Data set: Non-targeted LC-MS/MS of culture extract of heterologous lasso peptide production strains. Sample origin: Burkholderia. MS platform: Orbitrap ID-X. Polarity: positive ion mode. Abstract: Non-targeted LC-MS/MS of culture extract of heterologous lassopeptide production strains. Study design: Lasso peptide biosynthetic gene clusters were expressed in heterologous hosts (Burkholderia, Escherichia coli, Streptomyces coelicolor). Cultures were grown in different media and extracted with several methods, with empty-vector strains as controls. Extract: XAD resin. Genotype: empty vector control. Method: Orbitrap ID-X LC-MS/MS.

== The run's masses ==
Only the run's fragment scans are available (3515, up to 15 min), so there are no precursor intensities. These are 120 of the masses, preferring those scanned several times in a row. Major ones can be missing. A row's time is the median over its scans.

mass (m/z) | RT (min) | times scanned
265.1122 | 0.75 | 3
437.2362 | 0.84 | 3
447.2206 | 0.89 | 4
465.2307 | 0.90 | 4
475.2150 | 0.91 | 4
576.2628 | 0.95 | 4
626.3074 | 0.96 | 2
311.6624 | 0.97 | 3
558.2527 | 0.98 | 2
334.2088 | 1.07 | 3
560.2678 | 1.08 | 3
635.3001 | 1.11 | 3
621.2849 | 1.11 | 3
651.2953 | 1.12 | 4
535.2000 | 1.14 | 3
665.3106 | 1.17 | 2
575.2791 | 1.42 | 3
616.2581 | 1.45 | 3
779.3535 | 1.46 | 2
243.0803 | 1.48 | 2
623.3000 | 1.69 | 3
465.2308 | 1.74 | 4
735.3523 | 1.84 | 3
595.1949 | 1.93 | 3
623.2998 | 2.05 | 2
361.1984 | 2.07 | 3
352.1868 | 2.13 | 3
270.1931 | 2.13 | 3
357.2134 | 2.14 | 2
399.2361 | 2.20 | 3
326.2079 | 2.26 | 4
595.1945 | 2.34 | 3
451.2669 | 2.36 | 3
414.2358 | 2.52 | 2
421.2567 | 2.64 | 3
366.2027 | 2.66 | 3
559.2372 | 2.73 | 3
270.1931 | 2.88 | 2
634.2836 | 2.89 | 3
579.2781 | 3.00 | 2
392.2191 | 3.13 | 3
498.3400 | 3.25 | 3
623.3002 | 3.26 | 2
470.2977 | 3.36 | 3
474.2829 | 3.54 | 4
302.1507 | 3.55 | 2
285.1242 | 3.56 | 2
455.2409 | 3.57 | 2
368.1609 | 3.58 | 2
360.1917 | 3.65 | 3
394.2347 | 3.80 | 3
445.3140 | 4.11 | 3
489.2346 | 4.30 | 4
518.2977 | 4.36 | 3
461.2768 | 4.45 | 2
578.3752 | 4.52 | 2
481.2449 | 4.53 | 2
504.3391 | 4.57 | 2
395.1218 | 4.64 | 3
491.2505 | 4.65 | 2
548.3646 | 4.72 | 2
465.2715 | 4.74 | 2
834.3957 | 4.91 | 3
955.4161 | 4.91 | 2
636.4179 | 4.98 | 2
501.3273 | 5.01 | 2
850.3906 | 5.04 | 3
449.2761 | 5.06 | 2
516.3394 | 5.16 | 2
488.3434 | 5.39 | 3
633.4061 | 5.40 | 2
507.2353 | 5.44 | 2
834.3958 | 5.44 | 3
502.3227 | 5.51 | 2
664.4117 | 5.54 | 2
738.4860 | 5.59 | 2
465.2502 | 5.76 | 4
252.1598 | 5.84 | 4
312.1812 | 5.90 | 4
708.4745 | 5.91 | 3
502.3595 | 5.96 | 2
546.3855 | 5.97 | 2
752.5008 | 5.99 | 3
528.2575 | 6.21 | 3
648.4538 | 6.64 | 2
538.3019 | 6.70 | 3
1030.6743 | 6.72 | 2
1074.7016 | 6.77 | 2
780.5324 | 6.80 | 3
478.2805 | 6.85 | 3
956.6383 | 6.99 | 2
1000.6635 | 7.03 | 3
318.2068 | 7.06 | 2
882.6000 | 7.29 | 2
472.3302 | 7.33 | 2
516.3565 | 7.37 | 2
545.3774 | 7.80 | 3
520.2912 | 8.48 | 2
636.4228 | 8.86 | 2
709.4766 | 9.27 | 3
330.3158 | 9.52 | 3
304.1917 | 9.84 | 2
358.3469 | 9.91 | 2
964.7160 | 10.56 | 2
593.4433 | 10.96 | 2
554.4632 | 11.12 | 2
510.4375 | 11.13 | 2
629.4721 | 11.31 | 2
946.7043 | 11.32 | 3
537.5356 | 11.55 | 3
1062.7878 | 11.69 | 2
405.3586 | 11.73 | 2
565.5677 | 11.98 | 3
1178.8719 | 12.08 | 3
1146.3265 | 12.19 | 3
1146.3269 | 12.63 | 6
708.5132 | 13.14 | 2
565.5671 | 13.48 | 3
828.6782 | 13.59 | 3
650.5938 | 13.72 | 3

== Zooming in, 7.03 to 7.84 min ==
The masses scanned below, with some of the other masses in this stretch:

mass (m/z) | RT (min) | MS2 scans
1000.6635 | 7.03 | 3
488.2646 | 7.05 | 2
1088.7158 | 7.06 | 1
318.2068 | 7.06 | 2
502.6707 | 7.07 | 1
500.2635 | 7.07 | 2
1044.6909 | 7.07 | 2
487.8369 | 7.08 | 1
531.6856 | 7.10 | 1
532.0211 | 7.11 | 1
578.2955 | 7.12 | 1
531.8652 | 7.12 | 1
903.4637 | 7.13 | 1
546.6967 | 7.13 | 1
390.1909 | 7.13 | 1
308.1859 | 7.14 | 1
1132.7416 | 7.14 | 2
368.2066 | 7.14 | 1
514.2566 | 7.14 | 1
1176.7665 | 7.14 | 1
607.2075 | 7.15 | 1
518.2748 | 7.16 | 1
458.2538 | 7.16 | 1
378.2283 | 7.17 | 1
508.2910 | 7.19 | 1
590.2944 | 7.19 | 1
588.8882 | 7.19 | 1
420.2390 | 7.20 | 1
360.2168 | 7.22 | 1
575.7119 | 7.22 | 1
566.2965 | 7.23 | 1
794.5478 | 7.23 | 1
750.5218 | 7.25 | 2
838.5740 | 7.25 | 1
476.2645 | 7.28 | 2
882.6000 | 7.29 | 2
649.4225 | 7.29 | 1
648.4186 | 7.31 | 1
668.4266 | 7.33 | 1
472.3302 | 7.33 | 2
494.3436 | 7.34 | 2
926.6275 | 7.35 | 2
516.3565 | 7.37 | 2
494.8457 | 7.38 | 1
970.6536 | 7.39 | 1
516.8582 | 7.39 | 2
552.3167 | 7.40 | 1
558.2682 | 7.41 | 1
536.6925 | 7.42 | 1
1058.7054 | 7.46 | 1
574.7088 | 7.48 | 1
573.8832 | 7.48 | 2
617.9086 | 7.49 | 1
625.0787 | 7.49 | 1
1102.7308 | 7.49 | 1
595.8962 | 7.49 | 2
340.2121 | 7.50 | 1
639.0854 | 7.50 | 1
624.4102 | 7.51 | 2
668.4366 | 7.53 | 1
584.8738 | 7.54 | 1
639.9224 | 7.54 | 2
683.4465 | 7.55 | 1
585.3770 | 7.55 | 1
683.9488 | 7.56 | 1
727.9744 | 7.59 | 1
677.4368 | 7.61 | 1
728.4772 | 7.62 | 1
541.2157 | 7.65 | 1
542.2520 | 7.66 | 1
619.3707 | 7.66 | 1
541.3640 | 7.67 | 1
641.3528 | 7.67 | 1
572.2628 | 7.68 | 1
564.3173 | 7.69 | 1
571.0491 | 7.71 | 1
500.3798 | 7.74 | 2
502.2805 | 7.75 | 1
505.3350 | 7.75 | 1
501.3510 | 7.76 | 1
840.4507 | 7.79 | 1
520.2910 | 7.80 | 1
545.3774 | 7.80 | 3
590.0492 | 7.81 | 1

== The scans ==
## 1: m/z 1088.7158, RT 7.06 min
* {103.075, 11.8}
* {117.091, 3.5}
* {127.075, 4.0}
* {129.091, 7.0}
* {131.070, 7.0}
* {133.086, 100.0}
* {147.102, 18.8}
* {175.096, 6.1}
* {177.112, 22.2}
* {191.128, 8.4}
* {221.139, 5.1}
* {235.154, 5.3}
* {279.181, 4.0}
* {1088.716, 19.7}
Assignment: Small ions: 147.102 C7H15O3+, 131.070 C6H11O3+, 129.091 C7H13O2+, 103.075 C5H11O2+.

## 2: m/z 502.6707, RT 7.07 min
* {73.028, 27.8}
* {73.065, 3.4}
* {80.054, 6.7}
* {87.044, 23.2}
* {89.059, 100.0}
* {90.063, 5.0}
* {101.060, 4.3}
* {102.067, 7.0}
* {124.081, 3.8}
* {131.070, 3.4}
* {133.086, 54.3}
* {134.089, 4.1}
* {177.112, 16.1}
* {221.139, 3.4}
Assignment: Small ions: 89.059 C4H9O2+, 87.044 C4H7O2+, 73.028 C3H5O2+.

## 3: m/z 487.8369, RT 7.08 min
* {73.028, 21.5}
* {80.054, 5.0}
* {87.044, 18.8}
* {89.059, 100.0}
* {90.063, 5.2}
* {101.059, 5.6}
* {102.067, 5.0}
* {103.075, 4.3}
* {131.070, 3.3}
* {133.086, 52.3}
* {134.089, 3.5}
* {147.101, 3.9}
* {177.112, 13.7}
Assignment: Small ions: 101.059 C5H9O2+, 89.059 C4H9O2+, 87.044 C4H7O2+, 73.028 C3H5O2+.

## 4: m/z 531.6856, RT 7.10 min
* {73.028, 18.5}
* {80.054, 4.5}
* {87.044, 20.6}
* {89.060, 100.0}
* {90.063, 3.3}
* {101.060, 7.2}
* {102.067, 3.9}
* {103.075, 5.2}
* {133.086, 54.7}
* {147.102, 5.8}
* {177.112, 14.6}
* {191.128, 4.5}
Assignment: Small ions: 147.102 C7H15O3+, 103.075 C5H11O2+, 101.060 C5H9O2+, 89.060 C4H9O2+, 87.044 C4H7O2+, 73.028 C3H5O2+.

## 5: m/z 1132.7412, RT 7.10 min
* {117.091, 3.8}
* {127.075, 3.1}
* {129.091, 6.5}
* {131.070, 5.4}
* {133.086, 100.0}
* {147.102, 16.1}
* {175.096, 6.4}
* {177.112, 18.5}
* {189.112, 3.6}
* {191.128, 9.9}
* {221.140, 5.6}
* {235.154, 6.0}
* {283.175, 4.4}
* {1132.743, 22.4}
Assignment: Small ions: 147.102 C7H15O3+, 131.070 C6H11O3+, 129.091 C7H13O2+.

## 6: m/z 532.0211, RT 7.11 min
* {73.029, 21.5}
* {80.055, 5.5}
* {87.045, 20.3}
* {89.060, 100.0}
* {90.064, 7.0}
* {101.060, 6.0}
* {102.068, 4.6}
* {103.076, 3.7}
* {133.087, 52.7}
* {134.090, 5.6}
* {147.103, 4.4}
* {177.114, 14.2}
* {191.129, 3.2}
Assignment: Small ions: 101.060 C5H9O2+, 89.060 C4H9O2+, 87.045 C4H7O2+, 73.029 C3H5O2+.

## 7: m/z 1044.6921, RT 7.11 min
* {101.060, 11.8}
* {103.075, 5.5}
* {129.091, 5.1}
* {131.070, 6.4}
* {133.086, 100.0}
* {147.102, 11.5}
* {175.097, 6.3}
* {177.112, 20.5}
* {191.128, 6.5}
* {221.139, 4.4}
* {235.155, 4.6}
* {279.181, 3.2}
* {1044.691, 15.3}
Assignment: Small ions: 147.102 C7H15O3+, 131.070 C6H11O3+, 129.091 C7H13O2+, 103.075 C5H11O2+, 101.060 C5H9O2+.

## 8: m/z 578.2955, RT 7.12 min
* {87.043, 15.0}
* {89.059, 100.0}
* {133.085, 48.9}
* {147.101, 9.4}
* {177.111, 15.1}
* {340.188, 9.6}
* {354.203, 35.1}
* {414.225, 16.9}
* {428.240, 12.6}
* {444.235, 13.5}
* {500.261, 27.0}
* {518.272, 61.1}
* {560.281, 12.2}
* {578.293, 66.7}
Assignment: Likely formula C28H45NO10 ([M+Na]+, ion C28H45NNaO10+). A better scan would help confirm this. Confidence 0.76.
Peak assignments: 87.043 = C4H7O2+; 89.059 = C4H9O2+; 147.101 = C7H15O3+; 177.111 = C8H17O4+; 340.188 = C19H27NNaO3+; 354.203 = C20H29NNaO3+; 414.225 = C22H33NNaO5+; 428.240 = C23H35NNaO5+; 444.235 = C23H35NNaO6+; 500.261 = C26H39NNaO7+; 518.272 = C26H41NNaO8+; 560.281 = C28H43NNaO9+; 578.293 = C28H45NNaO10+ precursor

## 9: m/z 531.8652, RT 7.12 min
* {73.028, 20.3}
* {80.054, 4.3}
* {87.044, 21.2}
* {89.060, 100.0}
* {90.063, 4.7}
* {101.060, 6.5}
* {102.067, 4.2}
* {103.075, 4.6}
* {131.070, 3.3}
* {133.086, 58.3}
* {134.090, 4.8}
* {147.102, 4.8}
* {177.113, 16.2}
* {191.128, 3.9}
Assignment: Small ions: 101.060 C5H9O2+, 89.060 C4H9O2+, 87.044 C4H7O2+, 73.028 C3H5O2+.

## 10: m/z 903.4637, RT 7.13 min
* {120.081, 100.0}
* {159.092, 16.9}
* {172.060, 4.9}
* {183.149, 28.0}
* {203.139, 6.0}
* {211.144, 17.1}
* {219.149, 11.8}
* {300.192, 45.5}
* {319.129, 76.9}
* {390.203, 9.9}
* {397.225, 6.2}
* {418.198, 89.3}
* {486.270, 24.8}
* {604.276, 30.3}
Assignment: Small ions: 159.092 C10H11N2+, 120.081 C8H10N+.

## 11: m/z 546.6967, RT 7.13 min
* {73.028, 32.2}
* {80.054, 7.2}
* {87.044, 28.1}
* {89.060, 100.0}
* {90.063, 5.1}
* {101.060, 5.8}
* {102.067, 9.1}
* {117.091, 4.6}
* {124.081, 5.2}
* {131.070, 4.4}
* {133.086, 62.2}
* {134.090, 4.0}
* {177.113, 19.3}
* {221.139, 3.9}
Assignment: Small ions: 101.060 C5H9O2+, 89.060 C4H9O2+, 87.044 C4H7O2+, 73.028 C3H5O2+.

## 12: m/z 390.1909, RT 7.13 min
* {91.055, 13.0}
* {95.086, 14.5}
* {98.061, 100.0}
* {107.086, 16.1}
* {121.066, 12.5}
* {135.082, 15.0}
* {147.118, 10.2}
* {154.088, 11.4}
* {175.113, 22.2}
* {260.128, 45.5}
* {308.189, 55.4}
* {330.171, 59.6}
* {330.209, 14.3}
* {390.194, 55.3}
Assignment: Tentative composition C21H28NO6+. Confidence 0.77.
Peak assignments: 91.055 = C7H7+; 95.086 = C7H11+; 98.061 = C5H8NO+; 107.086 = C8H11+; 121.066 = C8H9O+; 147.118 = C11H15+; 260.128 = C15H18NO3+; 330.171 = C19H24NO4+; 390.194 = C21H28NO6+ precursor

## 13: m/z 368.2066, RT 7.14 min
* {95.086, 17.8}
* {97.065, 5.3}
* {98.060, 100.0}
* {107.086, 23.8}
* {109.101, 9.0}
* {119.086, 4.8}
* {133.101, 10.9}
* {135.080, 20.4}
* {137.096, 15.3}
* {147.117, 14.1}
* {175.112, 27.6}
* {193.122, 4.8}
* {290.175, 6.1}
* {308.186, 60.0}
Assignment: Likely formula C19H29NO6 ([M+H]+, ion C19H30NO6+). Confidence 0.78.
Peak assignments: 95.086 = C7H11+; 97.065 = C6H9O+; 98.060 = C5H8NO+; 107.086 = C8H11+; 109.101 = C8H13+; 119.086 = C9H11+; 135.080 = C9H11O+; 137.096 = C9H13O+; 147.117 = C11H15+; 175.112 = C12H15O+; 193.122 = C12H17O2+; 290.175 = C17H24NO3+; 308.186 = C17H26NO4+
Candidates for C19H29NO6 [M+H]+, with the chance of each: CC(=O)OC(C)C=CC(=O)NC1CC(C)C(CC=C(C)C(=O)O)OC1C (in silico), p=0.14; other, p=0.86

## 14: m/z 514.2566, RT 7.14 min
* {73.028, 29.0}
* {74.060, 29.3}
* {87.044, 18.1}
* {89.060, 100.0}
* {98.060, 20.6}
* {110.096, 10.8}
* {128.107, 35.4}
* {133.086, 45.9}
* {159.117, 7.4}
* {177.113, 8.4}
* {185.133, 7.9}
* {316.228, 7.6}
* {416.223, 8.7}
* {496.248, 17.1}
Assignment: Ranked ion formulas (unconfirmed): C25H41NO8P+, score 0.88. If C25H41NO8P+: fragment formulas: 316.228 C20H30NO2+, 185.133 C14H17+, 177.113 C8H17O4+, 159.117 C12H15+, 128.107 C7H14NO+, 110.096 C7H12N+, 98.060 C5H8NO+, 89.060 C4H9O2+, 87.044 C4H7O2+, 74.060 C3H8NO+, 73.028 C3H5O2+.

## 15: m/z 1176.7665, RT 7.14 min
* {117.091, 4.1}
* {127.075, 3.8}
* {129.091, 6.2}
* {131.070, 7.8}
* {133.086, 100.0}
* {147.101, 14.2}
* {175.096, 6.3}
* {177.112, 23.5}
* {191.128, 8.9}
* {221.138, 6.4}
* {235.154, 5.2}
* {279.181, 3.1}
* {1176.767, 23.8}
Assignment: Small ions: 147.101 C7H15O3+, 131.070 C6H11O3+, 129.091 C7H13O2+.

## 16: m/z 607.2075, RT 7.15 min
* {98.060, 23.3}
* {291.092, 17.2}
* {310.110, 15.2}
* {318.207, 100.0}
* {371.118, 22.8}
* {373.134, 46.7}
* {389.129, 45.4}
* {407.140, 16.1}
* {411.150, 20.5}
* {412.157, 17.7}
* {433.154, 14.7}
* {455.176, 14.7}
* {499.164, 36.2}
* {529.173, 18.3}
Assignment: Small ions: 98.060 C5H8NO+.

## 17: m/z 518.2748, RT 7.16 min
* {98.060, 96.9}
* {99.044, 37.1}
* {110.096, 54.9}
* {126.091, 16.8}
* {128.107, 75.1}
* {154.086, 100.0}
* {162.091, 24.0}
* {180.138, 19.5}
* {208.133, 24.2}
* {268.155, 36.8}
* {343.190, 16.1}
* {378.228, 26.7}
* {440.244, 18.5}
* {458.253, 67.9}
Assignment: Composition C28H40NO8+; not identified further. Confidence 1.00.
Peak assignments: 98.060 = C5H8NO+; 99.044 = C5H7O2+; 110.096 = C7H12N+; 126.091 = C7H12NO+; 128.107 = C7H14NO+; 154.086 = C8H12NO2+; 162.091 = C10H12NO+; 180.138 = C11H18NO+; 208.133 = C12H18NO2+; 268.155 = C14H22NO4+; 343.190 = C21H27O4+; 378.228 = C21H32NO5+; 440.244 = C26H34NO5+; 458.253 = C26H36NO6+

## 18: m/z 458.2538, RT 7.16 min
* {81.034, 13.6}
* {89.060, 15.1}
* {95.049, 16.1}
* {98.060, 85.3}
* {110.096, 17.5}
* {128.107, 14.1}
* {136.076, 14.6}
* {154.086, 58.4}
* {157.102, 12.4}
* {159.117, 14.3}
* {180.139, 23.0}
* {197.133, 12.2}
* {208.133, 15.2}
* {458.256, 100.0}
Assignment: Composition C26H36NO6+; not identified further. Possibly formed in the source. Confidence 0.91.
Peak assignments: 81.034 = C5H5O+; 95.049 = C6H7O+; 98.060 = C5H8NO+; 110.096 = C7H12N+; 128.107 = C7H14NO+; 136.076 = C8H10NO+; 154.086 = C8H12NO2+; 157.102 = C12H13+; 159.117 = C12H15+; 180.139 = C11H18NO+; 197.133 = C15H17+; 208.133 = C12H18NO2+; 458.256 = C26H36NO6+ precursor

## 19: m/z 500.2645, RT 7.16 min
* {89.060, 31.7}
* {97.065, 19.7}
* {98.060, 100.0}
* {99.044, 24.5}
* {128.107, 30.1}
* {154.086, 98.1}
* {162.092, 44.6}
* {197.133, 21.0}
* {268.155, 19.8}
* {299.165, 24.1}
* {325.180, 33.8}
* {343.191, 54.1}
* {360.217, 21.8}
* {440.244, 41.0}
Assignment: Composition C28H38NO7+; not identified further. Confidence 0.95.
Peak assignments: 97.065 = C6H9O+; 98.060 = C5H8NO+; 99.044 = C5H7O2+; 128.107 = C7H14NO+; 154.086 = C8H12NO2+; 162.092 = C10H12NO+; 197.133 = C15H17+; 268.155 = C14H22NO4+; 299.165 = C19H23O3+; 325.180 = C21H25O3+; 343.191 = C21H27O4+; 360.217 = C21H30NO4+; 440.244 = C26H34NO5+

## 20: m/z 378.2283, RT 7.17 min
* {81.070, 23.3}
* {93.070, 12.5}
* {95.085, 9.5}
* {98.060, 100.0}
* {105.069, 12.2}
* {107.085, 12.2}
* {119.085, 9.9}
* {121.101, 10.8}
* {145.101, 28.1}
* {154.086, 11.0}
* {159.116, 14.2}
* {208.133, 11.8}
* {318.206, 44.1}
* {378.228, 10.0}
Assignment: Composition C21H32NO5+; not identified further. Confidence 0.99.
Peak assignments: 81.070 = C6H9+; 93.070 = C7H9+; 95.085 = C7H11+; 98.060 = C5H8NO+; 105.069 = C8H9+; 107.085 = C8H11+; 119.085 = C9H11+; 121.101 = C9H13+; 145.101 = C11H13+; 154.086 = C8H12NO2+; 159.116 = C12H15+; 208.133 = C12H18NO2+; 318.206 = C19H28NO3+; 378.228 = C21H32NO5+ precursor

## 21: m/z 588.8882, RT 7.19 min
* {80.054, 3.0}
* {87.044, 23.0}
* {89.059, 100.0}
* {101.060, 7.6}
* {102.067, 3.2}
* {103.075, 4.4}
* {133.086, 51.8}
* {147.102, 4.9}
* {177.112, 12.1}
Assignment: Small ions: 101.060 C5H9O2+, 89.059 C4H9O2+, 87.044 C4H7O2+.

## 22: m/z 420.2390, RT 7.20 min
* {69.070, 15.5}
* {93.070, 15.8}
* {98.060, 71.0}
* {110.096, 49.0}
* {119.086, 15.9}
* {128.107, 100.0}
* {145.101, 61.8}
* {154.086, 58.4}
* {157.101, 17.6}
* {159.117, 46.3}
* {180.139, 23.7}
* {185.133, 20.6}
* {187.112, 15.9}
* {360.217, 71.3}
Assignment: Composition C23H34NO6+; not identified further. Confidence 0.98.
Peak assignments: 69.070 = C5H9+; 93.070 = C7H9+; 98.060 = C5H8NO+; 110.096 = C7H12N+; 119.086 = C9H11+; 128.107 = C7H14NO+; 145.101 = C11H13+; 154.086 = C8H12NO2+; 157.101 = C12H13+; 159.117 = C12H15+; 180.139 = C11H18NO+; 185.133 = C14H17+; 187.112 = C13H15O+; 360.217 = C21H30NO4+

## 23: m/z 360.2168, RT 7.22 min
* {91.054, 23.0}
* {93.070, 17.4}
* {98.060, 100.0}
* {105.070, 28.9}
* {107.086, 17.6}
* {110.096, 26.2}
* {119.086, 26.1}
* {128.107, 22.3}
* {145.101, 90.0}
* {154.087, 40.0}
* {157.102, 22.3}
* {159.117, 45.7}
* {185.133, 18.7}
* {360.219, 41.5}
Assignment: Tentative composition C21H30NO4+. Another ion of the same compound would help confirm this. Confidence 0.83.
Peak assignments: 91.054 = C7H7+; 93.070 = C7H9+; 98.060 = C5H8NO+; 105.070 = C8H9+; 107.086 = C8H11+; 110.096 = C7H12N+; 119.086 = C9H11+; 128.107 = C7H14NO+; 145.101 = C11H13+; 154.087 = C8H12NO2+; 157.102 = C12H13+; 159.117 = C12H15+; 185.133 = C14H17+; 360.219 = C21H30NO4+ precursor

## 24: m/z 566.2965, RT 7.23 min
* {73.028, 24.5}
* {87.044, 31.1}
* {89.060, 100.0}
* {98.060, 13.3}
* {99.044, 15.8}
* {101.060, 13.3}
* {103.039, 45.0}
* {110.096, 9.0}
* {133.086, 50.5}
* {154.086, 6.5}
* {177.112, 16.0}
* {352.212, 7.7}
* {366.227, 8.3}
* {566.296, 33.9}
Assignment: Tentative composition C29H44NO10+. Confidence 0.68.
Peak assignments: 73.028 = C3H5O2+; 87.044 = C4H7O2+; 89.060 = C4H9O2+; 98.060 = C5H8NO+; 99.044 = C5H7O2+; 101.060 = C5H9O2+; 103.039 = C4H7O3+; 110.096 = C7H12N+; 154.086 = C8H12NO2+; 177.112 = C8H17O4+; 352.212 = C19H30NO5+; 366.227 = C20H32NO5+; 566.296 = C29H44NO10+ precursor

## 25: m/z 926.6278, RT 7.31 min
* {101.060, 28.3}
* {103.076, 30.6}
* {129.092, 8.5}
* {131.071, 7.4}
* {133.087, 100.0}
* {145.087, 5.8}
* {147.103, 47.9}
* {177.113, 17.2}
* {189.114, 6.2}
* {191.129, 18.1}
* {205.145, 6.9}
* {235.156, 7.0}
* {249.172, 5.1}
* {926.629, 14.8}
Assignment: Small ions: 103.076 C5H11O2+, 101.060 C5H9O2+.

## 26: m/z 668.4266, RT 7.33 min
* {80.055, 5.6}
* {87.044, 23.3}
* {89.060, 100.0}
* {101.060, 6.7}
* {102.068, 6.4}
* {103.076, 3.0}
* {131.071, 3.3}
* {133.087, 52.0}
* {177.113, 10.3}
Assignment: Small ions: 101.060 C5H9O2+, 89.060 C4H9O2+, 87.044 C4H7O2+.

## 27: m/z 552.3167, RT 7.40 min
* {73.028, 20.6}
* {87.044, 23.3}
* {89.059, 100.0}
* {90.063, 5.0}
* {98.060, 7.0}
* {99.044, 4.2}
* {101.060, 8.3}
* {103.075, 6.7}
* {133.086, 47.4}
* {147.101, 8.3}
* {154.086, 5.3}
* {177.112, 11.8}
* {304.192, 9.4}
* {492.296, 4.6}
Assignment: Composition C29H46NO9+; not identified further. Confidence 0.96.
Peak assignments: 73.028 = C3H5O2+; 87.044 = C4H7O2+; 89.059 = C4H9O2+; 98.060 = C5H8NO+; 99.044 = C5H7O2+; 101.060 = C5H9O2+; 103.075 = C5H11O2+; 147.101 = C7H15O3+; 154.086 = C8H12NO2+; 177.112 = C8H17O4+; 304.192 = C18H26NO3+; 492.296 = C27H42NO7+

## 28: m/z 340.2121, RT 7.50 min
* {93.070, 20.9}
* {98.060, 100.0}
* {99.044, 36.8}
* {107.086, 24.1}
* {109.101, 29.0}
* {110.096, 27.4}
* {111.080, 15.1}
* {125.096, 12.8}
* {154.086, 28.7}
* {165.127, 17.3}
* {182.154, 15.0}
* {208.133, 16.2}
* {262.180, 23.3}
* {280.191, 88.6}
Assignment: Likely formula C18H29NO5 ([M+H]+, ion C18H30NO5+). Confidence 0.85.
Peak assignments: 93.070 = C7H9+; 98.060 = C5H8NO+; 99.044 = C5H7O2+; 107.086 = C8H11+; 109.101 = C8H13+; 110.096 = C7H12N+; 111.080 = C7H11O+; 125.096 = C8H13O+; 154.086 = C8H12NO2+; 165.127 = C11H17O+; 182.154 = C11H20NO+; 208.133 = C12H18NO2+; 262.180 = C16H24NO2+; 280.191 = C16H26NO3+

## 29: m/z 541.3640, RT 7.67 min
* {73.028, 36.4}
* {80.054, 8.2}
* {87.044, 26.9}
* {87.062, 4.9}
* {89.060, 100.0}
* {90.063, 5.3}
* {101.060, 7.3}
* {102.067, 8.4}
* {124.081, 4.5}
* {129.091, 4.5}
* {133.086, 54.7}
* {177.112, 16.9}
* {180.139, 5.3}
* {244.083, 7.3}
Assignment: Small ions: 101.060 C5H9O2+, 89.060 C4H9O2+, 87.044 C4H7O2+, 73.028 C3H5O2+.

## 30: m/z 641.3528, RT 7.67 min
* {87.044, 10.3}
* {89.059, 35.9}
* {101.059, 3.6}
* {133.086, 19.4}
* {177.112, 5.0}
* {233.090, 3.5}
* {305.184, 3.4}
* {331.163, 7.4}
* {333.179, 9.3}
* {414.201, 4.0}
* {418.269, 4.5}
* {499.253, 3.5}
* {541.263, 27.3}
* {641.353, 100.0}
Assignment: Small ions: 101.059 C5H9O2+, 89.059 C4H9O2+, 87.044 C4H7O2+.

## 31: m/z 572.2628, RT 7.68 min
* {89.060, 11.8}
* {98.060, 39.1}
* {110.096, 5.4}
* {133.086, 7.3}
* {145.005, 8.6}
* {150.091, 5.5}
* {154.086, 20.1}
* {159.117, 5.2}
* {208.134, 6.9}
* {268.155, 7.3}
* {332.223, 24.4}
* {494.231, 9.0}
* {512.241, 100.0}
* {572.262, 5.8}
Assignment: Likely formula C28H42ClNO9 ([M+H]+, ion C28H43ClNO9+). Confidence 0.93.
Peak assignments: 89.060 = C4H9O2+; 98.060 = C5H8NO+; 110.096 = C7H12N+; 145.005 = C6H6ClO2+; 150.091 = C9H12NO+; 154.086 = C8H12NO2+; 159.117 = C12H15+; 208.134 = C12H18NO2+; 268.155 = C14H22NO4+; 332.223 = C20H30NO3+; 494.231 = C26H37ClNO6+; 512.241 = C26H39ClNO7+; 572.262 = C28H43ClNO9+ precursor
Candidates for C28H42ClNO9 [M+H]+, with the chance of each: Thailanstatin B, CC(=O)OC(C)C=CC(=O)NC1CC(C)C(CC=C(C)C=CC2OC(CC(=O)O)CC(O)(CCl)C2O)OC1C, p=0.56; other, p=0.44

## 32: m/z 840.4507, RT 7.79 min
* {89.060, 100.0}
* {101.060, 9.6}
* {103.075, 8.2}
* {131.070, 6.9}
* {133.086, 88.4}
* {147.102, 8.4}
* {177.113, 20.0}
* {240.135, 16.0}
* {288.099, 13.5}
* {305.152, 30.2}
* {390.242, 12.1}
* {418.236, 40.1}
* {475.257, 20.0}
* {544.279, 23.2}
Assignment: Small ions: 147.102 C7H15O3+, 131.070 C6H11O3+, 103.075 C5H11O2+, 101.060 C5H9O2+, 89.060 C4H9O2+.

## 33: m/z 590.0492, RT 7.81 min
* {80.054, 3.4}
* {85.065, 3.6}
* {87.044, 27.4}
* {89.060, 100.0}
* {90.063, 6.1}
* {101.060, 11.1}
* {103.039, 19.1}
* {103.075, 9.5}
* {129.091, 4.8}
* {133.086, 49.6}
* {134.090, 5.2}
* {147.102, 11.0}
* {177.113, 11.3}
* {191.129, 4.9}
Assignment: Ranked ion formulas (unconfirmed): C17H20NO22+, score 0.45. Small ions: 147.102 C7H15O3+, 103.075 C5H11O2+, 103.039 C4H7O3+, 101.060 C5H9O2+, 89.060 C4H9O2+, 87.044 C4H7O2+.

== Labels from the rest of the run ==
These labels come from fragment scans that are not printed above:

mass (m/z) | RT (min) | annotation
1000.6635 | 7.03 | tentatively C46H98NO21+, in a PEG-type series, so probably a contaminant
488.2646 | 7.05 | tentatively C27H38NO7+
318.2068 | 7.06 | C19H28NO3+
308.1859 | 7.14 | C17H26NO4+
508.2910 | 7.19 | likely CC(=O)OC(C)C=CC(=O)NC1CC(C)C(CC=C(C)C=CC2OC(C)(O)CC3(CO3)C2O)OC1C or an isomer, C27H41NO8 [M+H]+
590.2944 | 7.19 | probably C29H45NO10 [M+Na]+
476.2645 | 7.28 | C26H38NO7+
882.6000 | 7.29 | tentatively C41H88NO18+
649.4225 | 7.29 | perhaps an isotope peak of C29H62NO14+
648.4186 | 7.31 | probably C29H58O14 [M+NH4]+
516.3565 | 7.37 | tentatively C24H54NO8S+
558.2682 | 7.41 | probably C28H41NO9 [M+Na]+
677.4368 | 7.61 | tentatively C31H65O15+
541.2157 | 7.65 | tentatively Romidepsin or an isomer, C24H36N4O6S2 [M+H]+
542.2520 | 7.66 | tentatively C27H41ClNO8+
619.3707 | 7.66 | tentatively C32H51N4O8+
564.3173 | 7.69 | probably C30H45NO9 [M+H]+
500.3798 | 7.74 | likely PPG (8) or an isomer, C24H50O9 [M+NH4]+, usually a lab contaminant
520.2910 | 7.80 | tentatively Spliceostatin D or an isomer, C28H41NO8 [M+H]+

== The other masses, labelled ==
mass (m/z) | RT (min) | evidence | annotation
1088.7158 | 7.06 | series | likely a PEG-type polymer or detergent, in a series 44.026 Da apart in neutral mass
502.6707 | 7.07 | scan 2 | unassigned
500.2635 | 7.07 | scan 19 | C28H38NO7+
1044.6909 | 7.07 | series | likely a PEG-type polymer or detergent, in a series 44.026 Da apart in neutral mass
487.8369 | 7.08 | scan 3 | unassigned
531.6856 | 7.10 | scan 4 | unassigned
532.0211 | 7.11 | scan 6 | unassigned
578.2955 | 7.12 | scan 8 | probably C28H45NO10 [M+Na]+
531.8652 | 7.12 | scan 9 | unassigned
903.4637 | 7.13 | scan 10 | unassigned
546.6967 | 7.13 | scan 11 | unassigned
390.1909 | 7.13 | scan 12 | tentatively C21H28NO6+
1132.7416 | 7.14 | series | likely a PEG-type polymer or detergent, in a series 44.026 Da apart in neutral mass
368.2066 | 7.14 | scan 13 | probably C19H29NO6 [M+H]+
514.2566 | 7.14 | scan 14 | unassigned
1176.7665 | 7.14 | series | likely a PEG-type polymer or detergent, in a series 44.026 Da apart in neutral mass
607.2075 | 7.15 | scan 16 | unassigned
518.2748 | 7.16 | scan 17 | C28H40NO8+
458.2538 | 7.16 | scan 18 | C26H36NO6+
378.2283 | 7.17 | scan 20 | C21H32NO5+
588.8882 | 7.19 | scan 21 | unassigned
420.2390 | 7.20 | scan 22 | C23H34NO6+
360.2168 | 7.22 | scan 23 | tentatively C21H30NO4+
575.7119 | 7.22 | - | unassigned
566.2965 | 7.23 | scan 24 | tentatively C29H44NO10+
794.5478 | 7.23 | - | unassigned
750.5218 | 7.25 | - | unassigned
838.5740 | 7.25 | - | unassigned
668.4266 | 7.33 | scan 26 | unassigned
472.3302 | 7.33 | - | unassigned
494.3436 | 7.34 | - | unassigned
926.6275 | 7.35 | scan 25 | unassigned
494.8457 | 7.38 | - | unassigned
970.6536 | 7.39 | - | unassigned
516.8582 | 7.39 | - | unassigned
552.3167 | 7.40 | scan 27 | C29H46NO9+
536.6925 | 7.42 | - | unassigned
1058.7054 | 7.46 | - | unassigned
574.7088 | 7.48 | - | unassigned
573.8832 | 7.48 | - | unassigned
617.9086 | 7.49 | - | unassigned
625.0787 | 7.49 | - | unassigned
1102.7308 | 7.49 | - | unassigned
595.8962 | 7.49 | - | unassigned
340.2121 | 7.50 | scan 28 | probably C18H29NO5 [M+H]+
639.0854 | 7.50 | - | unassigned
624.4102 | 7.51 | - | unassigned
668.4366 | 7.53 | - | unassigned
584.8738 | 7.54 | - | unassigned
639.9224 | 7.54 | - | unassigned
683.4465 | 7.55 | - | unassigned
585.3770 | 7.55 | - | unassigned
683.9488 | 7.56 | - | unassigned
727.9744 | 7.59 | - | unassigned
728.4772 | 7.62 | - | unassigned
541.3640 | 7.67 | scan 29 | unassigned
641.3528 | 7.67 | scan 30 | unassigned
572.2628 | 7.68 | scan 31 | probably C28H42ClNO9 [M+H]+
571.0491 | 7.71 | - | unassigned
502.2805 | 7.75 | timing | probably [M+H-H2O]+ of the molecule that gives 520.2910 (tentatively Spliceostatin D or an isomer)
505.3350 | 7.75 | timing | probably [M+Na]+ of the molecule that gives 500.3798 (likely PPG (8) or an isomer), usually a lab contaminant
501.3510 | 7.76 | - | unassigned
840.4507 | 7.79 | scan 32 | unassigned
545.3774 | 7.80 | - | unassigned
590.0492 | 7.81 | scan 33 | unassigned

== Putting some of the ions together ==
- At 7.74 min, 2 masses probably come from one molecule, likely PPG (8) or an isomer (C24H50O9), usually a lab contaminant: 500.3798 [M+NH4]+ and 505.3350 [M+Na]+.
- At 7.80 min, 2 masses probably come from one molecule, tentatively Spliceostatin D or an isomer (C28H41NO8): 520.2910 [M+H]+ and 502.2805 [M+H-H2O]+.